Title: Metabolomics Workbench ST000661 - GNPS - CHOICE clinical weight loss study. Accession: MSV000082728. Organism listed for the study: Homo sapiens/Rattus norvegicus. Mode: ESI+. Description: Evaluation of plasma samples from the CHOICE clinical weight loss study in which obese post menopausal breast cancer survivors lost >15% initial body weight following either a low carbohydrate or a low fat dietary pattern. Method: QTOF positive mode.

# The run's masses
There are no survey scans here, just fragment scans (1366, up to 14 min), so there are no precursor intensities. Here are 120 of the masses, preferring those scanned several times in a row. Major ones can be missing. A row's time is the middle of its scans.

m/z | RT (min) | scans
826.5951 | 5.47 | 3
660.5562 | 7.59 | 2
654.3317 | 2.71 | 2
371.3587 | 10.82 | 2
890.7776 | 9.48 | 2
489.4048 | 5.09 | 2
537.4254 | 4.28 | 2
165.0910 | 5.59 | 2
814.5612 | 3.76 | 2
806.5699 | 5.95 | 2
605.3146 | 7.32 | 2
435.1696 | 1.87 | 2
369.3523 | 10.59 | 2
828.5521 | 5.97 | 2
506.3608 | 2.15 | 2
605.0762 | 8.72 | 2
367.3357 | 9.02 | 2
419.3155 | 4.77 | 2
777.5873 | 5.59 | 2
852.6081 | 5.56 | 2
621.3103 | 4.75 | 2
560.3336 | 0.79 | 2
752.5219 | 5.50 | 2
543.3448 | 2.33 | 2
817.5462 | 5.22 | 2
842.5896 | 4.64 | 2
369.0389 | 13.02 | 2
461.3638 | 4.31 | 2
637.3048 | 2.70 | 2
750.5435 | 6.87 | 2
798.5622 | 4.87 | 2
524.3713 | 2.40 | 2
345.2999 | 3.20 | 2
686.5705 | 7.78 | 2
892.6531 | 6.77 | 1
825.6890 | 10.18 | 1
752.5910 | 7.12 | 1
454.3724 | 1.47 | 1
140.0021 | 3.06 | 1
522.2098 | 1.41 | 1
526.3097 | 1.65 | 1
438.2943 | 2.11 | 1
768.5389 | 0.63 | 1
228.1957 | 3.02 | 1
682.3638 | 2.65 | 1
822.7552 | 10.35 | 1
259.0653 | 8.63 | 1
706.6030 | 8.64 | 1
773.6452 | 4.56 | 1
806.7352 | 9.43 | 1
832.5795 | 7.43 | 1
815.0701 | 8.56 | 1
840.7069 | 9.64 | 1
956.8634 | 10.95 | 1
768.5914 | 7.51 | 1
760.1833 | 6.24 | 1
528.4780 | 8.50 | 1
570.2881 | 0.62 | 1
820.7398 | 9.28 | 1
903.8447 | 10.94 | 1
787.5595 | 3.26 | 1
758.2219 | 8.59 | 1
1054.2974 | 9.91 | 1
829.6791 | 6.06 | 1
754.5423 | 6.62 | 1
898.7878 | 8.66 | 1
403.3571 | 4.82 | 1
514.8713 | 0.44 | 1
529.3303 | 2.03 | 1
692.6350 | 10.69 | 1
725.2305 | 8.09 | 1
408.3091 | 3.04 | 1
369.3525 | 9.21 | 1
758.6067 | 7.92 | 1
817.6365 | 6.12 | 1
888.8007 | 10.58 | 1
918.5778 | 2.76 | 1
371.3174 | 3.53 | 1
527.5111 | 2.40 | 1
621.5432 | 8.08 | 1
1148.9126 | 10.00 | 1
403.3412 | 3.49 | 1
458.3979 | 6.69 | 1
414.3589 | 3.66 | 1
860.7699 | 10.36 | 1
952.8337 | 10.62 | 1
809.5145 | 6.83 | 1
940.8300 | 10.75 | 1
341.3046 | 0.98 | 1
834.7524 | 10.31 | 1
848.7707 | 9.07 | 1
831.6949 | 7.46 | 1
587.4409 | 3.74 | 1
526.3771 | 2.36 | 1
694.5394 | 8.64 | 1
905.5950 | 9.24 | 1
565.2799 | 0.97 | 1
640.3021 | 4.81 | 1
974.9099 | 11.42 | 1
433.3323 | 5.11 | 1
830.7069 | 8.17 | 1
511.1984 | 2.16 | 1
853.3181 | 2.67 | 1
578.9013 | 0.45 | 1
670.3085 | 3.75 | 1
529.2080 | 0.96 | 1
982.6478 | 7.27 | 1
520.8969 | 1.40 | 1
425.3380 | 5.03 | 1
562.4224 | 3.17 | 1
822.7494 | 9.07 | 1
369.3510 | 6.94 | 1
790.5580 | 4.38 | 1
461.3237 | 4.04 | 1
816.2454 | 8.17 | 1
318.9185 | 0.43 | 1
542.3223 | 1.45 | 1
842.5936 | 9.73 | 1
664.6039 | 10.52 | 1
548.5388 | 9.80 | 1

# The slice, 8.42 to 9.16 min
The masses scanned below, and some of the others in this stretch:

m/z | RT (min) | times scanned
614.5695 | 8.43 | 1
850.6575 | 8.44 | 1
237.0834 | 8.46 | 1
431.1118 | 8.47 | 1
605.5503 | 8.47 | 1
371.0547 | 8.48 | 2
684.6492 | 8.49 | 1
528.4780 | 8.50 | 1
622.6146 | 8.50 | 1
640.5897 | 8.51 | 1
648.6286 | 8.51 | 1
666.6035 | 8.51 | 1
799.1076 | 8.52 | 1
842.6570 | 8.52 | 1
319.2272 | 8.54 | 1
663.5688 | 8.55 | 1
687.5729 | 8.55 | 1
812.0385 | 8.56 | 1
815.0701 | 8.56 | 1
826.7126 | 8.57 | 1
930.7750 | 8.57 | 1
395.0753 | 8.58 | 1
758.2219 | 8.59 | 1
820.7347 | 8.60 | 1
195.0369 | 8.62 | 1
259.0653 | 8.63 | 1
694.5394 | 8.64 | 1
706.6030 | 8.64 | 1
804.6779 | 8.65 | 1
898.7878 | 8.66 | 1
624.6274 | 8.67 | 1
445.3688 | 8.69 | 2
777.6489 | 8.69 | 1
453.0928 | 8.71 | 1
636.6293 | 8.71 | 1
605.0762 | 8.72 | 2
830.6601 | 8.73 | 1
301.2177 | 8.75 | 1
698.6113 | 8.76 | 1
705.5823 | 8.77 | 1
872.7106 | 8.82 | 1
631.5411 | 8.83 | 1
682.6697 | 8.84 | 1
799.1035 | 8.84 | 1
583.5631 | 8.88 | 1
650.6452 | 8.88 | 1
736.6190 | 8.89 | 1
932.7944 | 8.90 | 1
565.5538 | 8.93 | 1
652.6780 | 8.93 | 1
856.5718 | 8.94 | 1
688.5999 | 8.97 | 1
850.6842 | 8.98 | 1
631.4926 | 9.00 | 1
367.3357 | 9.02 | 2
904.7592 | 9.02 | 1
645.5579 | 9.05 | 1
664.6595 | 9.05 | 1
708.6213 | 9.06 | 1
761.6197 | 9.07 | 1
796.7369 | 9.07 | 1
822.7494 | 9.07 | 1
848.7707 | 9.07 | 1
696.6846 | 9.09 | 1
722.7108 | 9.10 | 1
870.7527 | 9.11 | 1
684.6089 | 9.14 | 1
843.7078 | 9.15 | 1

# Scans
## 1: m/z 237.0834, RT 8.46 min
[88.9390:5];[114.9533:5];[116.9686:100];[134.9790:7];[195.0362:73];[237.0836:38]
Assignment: Reads as inorganic or metal-containing ion. Confidence 0.93.

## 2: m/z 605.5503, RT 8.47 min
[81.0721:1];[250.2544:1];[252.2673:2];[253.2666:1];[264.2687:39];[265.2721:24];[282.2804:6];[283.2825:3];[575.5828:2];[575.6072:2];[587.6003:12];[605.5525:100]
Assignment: Tentative composition C39H73O4+. Another ion of the same compound would help confirm this.

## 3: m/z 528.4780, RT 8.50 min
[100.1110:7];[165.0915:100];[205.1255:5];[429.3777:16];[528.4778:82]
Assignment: Candidate ion formulas, none certain: C35H62NO2+, score 0.31. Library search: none.

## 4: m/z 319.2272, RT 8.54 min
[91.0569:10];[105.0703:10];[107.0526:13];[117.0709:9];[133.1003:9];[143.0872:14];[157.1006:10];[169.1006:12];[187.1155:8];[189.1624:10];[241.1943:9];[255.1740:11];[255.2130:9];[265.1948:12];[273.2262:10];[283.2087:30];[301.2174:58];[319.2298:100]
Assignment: Ion formula C20H31O3+; adduct and structure open. A better scan would help confirm this. Confidence 0.98.
Fragment ions:
  m/z 105.0703 C8H9+
  m/z 117.0709 C9H9+
  m/z 157.1006 C12H13+
  m/z 169.1006 C13H13+
  m/z 241.1943 C18H25+
  m/z 255.1740 C18H23O+
  m/z 265.1948 C20H25+
  m/z 301.2174 C20H29O2+
  m/z 319.2298 C20H31O3+ precursor
Candidates for C20H32O4 [M+H-H2O]+, with the chance of each:
  11-deoxy Prostaglandin E2, CCCCCC(O)C=CC1CCC(=O)C1CC=CCCCC(=O)O (0.14)
  9-Deoxy-delta12-PGD2, CCCCCC(O)CC=C1C(=O)CCC1CC=CCCCC(=O)O (0.03)
  none of these (0.83)

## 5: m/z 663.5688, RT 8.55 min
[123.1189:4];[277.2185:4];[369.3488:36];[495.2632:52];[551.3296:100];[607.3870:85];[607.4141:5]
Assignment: Ion formula C45H75O3+; adduct and structure open. A better scan would help confirm this.

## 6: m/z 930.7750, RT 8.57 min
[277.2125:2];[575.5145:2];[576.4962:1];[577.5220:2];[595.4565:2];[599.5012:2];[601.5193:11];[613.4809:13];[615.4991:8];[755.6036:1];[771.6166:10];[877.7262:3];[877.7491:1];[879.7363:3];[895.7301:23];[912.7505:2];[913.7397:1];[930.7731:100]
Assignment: Ion formula C57H104NO8+; adduct and structure open. Confidence 0.94.
Fragment ions:
  m/z 577.5220 C37H69O4+
  m/z 595.4565 C35H63O7+
  m/z 601.5193 C39H69O4+
  m/z 613.4809 C39H65O5+
  m/z 615.4991 C39H67O5+
  m/z 771.6166 C48H83O7+
  m/z 877.7262 C57H97O6+
  m/z 877.7491 C54H101O8+
  m/z 879.7363 C56H97NO6+•
  m/z 930.7731 C57H104NO8+ precursor

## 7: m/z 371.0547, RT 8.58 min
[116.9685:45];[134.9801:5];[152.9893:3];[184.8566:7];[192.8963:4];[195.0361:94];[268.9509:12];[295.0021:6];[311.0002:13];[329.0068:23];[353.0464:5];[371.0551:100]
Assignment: Reads as metal adduct ion. Confidence 0.78.

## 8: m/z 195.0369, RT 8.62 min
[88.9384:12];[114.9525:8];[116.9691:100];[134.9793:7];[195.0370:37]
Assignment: Reads as inorganic or metal-containing ion. Confidence 0.80.

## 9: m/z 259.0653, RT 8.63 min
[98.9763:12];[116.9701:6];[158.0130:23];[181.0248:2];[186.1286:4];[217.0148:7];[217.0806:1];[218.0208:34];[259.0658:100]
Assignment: Likely iron adduct ion: FeC13H17NO+. Confidence 0.67.

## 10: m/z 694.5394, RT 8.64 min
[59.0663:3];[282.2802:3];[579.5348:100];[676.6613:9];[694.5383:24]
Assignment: Tentative composition C37H77NO8P+. Another ion of the same compound would help confirm this.

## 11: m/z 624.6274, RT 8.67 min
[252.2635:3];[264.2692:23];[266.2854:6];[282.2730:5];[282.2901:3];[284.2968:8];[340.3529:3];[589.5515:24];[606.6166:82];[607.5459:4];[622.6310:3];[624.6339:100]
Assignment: A weak lead: Cer 40:0;O2, C40H81NO3, [M+H]+. A better scan would help confirm this. Confidence 0.67.
Fragment ions:
  m/z 264.2692 C18H34N+
  m/z 266.2854 C18H36N+
  m/z 284.2968 C18H38NO+
  m/z 606.6166 C40H80NO2+
  m/z 624.6339 C40H82NO3+ precursor

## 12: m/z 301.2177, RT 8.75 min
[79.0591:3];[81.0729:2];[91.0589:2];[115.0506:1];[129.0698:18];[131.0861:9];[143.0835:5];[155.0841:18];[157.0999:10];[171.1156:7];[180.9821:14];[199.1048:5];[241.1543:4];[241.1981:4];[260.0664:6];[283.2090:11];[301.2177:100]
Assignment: Ion formula C20H29O2+; adduct and structure open. A better scan would help confirm this.

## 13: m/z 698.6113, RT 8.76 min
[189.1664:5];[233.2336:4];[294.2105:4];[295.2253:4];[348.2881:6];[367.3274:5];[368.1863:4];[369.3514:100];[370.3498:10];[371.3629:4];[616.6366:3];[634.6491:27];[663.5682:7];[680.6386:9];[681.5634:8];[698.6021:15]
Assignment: Ion C45H80NO4+, likely [M+NH4]+ of C45H76O4; structure open. Confidence 0.87. Likely class: Steroids and steroid derivatives. A better scan would help confirm this.
Fragment ions:
  m/z 369.3514 C27H45+
  m/z 370.3498 C26H44N+
  m/z 698.6021 C45H80NO4+ precursor

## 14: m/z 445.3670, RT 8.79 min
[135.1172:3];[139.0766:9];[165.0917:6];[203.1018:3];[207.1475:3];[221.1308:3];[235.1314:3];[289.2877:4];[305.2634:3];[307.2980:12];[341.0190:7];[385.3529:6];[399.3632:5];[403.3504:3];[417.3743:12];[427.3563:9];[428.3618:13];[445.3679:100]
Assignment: Ion formula C29H49O3+; adduct and structure open. A better scan would help confirm this.

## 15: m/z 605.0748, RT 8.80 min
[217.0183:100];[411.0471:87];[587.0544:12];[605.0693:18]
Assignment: Candidate ion formulas, none certain: C19H26O20P+, score 0.29. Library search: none.

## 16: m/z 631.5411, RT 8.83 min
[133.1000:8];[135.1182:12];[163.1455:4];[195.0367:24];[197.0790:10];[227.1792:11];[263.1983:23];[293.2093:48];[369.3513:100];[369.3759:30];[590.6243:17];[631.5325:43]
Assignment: A weak lead: CE 15:1, C42H72O2, [M+Na]+. Confidence 0.57.
Fragment ions:
  m/z 227.1792 C17H23+
  m/z 263.1983 C15H28NaO2+

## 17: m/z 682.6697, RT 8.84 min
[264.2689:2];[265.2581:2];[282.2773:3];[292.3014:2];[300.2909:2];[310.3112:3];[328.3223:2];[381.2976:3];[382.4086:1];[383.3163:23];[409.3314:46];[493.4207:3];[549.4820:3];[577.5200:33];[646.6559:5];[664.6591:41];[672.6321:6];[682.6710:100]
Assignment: Ion formula C43H88NO4+; adduct and structure open.

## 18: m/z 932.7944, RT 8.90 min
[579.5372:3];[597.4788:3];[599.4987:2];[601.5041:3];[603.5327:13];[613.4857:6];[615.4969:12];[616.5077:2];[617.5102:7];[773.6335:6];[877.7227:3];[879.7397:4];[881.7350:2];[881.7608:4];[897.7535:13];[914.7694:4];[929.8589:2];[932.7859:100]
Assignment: No confident formula. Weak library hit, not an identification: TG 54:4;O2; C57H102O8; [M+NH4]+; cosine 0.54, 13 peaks.

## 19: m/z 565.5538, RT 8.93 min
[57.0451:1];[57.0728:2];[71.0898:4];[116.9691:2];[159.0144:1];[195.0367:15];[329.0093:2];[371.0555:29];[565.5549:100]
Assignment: Tentative composition C37H73O3+. Another ion of the same compound would help confirm this.

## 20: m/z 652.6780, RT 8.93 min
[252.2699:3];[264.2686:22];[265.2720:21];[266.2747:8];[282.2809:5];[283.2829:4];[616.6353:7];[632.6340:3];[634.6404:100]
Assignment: Candidate ion formulas, none certain: C46H86N+, score 0.40. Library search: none.

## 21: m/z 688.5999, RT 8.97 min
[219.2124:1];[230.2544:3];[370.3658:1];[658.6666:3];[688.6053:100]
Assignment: Tentative composition C42H83KNO3+. Another ion of the same compound would help confirm this.

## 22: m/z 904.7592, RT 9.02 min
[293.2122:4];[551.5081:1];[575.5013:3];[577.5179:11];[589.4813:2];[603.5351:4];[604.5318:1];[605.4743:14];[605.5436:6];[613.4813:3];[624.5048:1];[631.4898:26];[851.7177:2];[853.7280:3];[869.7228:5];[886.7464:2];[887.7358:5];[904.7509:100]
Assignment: Losses from the precursor: NH3 to 887.7358, H2O + NH3 to 869.7228. No confident formula. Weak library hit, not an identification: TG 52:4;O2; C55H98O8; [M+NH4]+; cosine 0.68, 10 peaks.

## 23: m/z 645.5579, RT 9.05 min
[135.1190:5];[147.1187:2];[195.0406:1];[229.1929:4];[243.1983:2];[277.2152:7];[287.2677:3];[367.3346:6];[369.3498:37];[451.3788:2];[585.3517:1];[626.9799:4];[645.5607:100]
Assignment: Ion formula C45H73O2+; adduct and structure open. A better scan would help confirm this.

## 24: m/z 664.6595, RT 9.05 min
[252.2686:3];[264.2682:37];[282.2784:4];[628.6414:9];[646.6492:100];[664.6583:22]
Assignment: Cer 18:1;O2/25:0, C43H85NO3, [M+H]+; ceramide by its class-specific fragments.
Fragment ions:
  m/z 264.2682 C18H34N+
  m/z 282.2784 C18H36NO+
  m/z 628.6414 C43H82NO+
  m/z 646.6492 C43H84NO2+
  m/z 664.6583 C43H86NO3+ precursor

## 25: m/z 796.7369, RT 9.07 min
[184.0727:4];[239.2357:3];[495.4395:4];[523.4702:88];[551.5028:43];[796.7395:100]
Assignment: triacylglycerol; TG 46:0; C49H94O6; [M+NH4]+. Sum composition; the individual chains are not resolved.
Fragment ions:
  m/z 495.4395 C31H59O4+
  m/z 523.4702 C33H63O4+
  m/z 551.5028 C35H67O4+
  m/z 796.7395 C49H98NO6+ precursor

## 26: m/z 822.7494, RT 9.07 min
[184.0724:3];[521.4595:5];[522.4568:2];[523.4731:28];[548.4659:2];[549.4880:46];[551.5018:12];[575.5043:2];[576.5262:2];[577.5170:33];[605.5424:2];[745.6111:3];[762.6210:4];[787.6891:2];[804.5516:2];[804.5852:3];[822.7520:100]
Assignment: Ion C51H100NO6+, likely [M+NH4]+ of C51H96O6; structure open. Confidence 0.96.
Fragment ions:
  m/z 521.4595 C33H61O4+
  m/z 523.4731 C33H63O4+
  m/z 549.4880 C35H65O4+
  m/z 551.5018 C35H67O4+
  m/z 577.5170 C37H69O4+
  m/z 822.7520 C51H100NO6+ precursor

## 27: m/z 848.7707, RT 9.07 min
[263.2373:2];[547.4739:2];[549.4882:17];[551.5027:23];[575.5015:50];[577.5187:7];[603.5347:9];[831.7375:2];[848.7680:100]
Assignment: Lipid: TG 50:2 (C53H98O6, [M+NH4]+).
Fragment ions:
  m/z 547.4739 C35H63O4+
  m/z 549.4882 C35H65O4+
  m/z 551.5027 C35H67O4+
  m/z 575.5015 C37H67O4+
  m/z 577.5187 C37H69O4+
  m/z 603.5347 C39H71O4+
  m/z 848.7680 C53H102NO6+ precursor

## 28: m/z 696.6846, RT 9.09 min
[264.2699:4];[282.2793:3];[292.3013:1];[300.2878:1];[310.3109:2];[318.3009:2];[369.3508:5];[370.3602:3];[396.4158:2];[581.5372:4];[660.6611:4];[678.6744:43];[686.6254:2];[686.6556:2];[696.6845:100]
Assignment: A weak lead: Cer 44:0;O3, C44H89NO4, [M+H]+. Confidence 0.64.
Fragment ions:
  m/z 264.2699 C18H34N+
  m/z 282.2793 C18H36NO+
  m/z 310.3109 C20H40NO+
  m/z 318.3009 C18H40NO3+
  m/z 369.3508 C27H45+
  m/z 678.6744 C44H88NO3+
  m/z 696.6845 C44H90NO4+ precursor

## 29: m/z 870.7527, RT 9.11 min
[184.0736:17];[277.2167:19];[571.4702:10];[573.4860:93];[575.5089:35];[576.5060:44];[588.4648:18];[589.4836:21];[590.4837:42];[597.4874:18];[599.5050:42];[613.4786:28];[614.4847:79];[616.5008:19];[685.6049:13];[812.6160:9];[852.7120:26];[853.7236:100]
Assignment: Ion formula C53H101NNaO6+; adduct and structure open. Another ion of the same compound would help confirm this. Confidence 0.96.
Fragment ions:
  m/z 277.2167 C18H29O2+
  m/z 571.4702 C35H64NaO4+
  m/z 588.4648 C34H63NNaO5+
  m/z 597.4874 C37H66NaO4+
  m/z 599.5050 C37H68NaO4+
  m/z 613.4786 C37H66NaO5+
  m/z 853.7236 C53H98NaO6+

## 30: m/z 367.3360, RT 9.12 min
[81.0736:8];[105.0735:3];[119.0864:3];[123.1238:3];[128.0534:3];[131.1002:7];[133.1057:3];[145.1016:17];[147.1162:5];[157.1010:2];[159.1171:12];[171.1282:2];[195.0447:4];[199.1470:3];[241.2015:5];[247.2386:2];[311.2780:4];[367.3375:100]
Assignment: Tentative composition C27H43+.

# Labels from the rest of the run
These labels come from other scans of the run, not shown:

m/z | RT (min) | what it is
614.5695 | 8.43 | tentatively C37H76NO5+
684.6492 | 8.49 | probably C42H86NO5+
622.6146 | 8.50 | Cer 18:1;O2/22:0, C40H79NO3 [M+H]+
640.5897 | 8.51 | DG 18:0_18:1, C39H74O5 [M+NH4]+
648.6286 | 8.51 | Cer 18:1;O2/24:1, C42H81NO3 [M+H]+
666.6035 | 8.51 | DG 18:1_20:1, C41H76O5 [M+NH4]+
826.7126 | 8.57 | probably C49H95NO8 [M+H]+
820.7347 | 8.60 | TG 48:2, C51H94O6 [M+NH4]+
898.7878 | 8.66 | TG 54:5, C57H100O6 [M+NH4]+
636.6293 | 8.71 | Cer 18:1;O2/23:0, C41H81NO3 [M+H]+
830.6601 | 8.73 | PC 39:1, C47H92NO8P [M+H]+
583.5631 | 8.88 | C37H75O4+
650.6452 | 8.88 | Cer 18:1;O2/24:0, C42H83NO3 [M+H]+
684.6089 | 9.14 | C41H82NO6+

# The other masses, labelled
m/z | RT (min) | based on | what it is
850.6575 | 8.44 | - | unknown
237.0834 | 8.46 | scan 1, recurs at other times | probably an inorganic or metal-containing ion (perhaps background, or a peak's tail)
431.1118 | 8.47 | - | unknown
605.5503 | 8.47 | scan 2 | tentatively C39H73O4+
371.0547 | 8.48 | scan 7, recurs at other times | probably a metal adduct ion (perhaps background, or a peak's tail)
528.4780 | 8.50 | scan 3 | unknown
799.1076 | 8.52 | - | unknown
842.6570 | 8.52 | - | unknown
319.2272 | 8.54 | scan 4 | probably C20H31O3+
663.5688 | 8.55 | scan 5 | probably C45H75O3+
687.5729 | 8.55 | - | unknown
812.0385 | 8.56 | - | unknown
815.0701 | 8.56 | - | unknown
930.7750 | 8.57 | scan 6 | C57H104NO8+
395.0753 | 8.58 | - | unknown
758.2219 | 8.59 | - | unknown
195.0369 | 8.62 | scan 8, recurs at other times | probably an inorganic or metal-containing ion (perhaps background, or a peak's tail)
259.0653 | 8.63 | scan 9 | probably an iron adduct ion
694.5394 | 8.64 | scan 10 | tentatively C37H77NO8P+
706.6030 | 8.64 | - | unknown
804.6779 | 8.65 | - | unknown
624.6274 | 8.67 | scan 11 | tentatively Cer 40:0;O2, C40H81NO3 [M+H]+
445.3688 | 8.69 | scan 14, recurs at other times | probably C29H49O3+ (perhaps background, or a peak's tail)
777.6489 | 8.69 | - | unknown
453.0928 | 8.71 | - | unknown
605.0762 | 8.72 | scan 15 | unknown
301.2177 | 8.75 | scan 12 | probably C20H29O2+
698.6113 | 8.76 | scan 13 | probably C45H76O4 [M+NH4]+
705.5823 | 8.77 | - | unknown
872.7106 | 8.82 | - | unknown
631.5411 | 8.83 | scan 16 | tentatively CE 15:1, C42H72O2 [M+Na]+
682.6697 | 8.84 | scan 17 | probably C43H88NO4+
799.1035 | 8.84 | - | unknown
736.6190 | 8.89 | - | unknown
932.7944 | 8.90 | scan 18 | unknown
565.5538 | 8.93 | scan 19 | tentatively C37H73O3+
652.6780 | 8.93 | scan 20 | unknown
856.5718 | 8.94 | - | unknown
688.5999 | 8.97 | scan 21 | tentatively C42H83KNO3+
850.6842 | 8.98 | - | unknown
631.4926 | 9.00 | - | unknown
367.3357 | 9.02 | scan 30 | tentatively C27H43+
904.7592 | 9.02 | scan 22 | unknown
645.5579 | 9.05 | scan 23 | probably C45H73O2+
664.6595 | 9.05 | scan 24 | Cer 18:1;O2/25:0, C43H85NO3 [M+H]+
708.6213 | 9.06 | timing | probably [M+2Na-H]+ of the molecule that gives 664.6595 (Cer 18:1;O2/25:0)
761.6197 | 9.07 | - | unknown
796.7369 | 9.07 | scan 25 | TG 46:0, C49H94O6 [M+NH4]+
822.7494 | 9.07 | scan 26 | probably C51H96O6 [M+NH4]+
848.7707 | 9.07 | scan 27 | TG 50:2, C53H98O6 [M+NH4]+
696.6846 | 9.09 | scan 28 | tentatively Cer 44:0;O3, C44H89NO4 [M+H]+
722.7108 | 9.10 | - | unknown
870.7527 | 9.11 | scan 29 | probably C53H101NNaO6+
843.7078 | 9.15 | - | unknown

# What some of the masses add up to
- At 9.05 min, 2 masses probably come from one molecule, Cer 18:1;O2/25:0 (C43H85NO3): 664.6595 [M+H]+ and 708.6213 [M+2Na-H]+.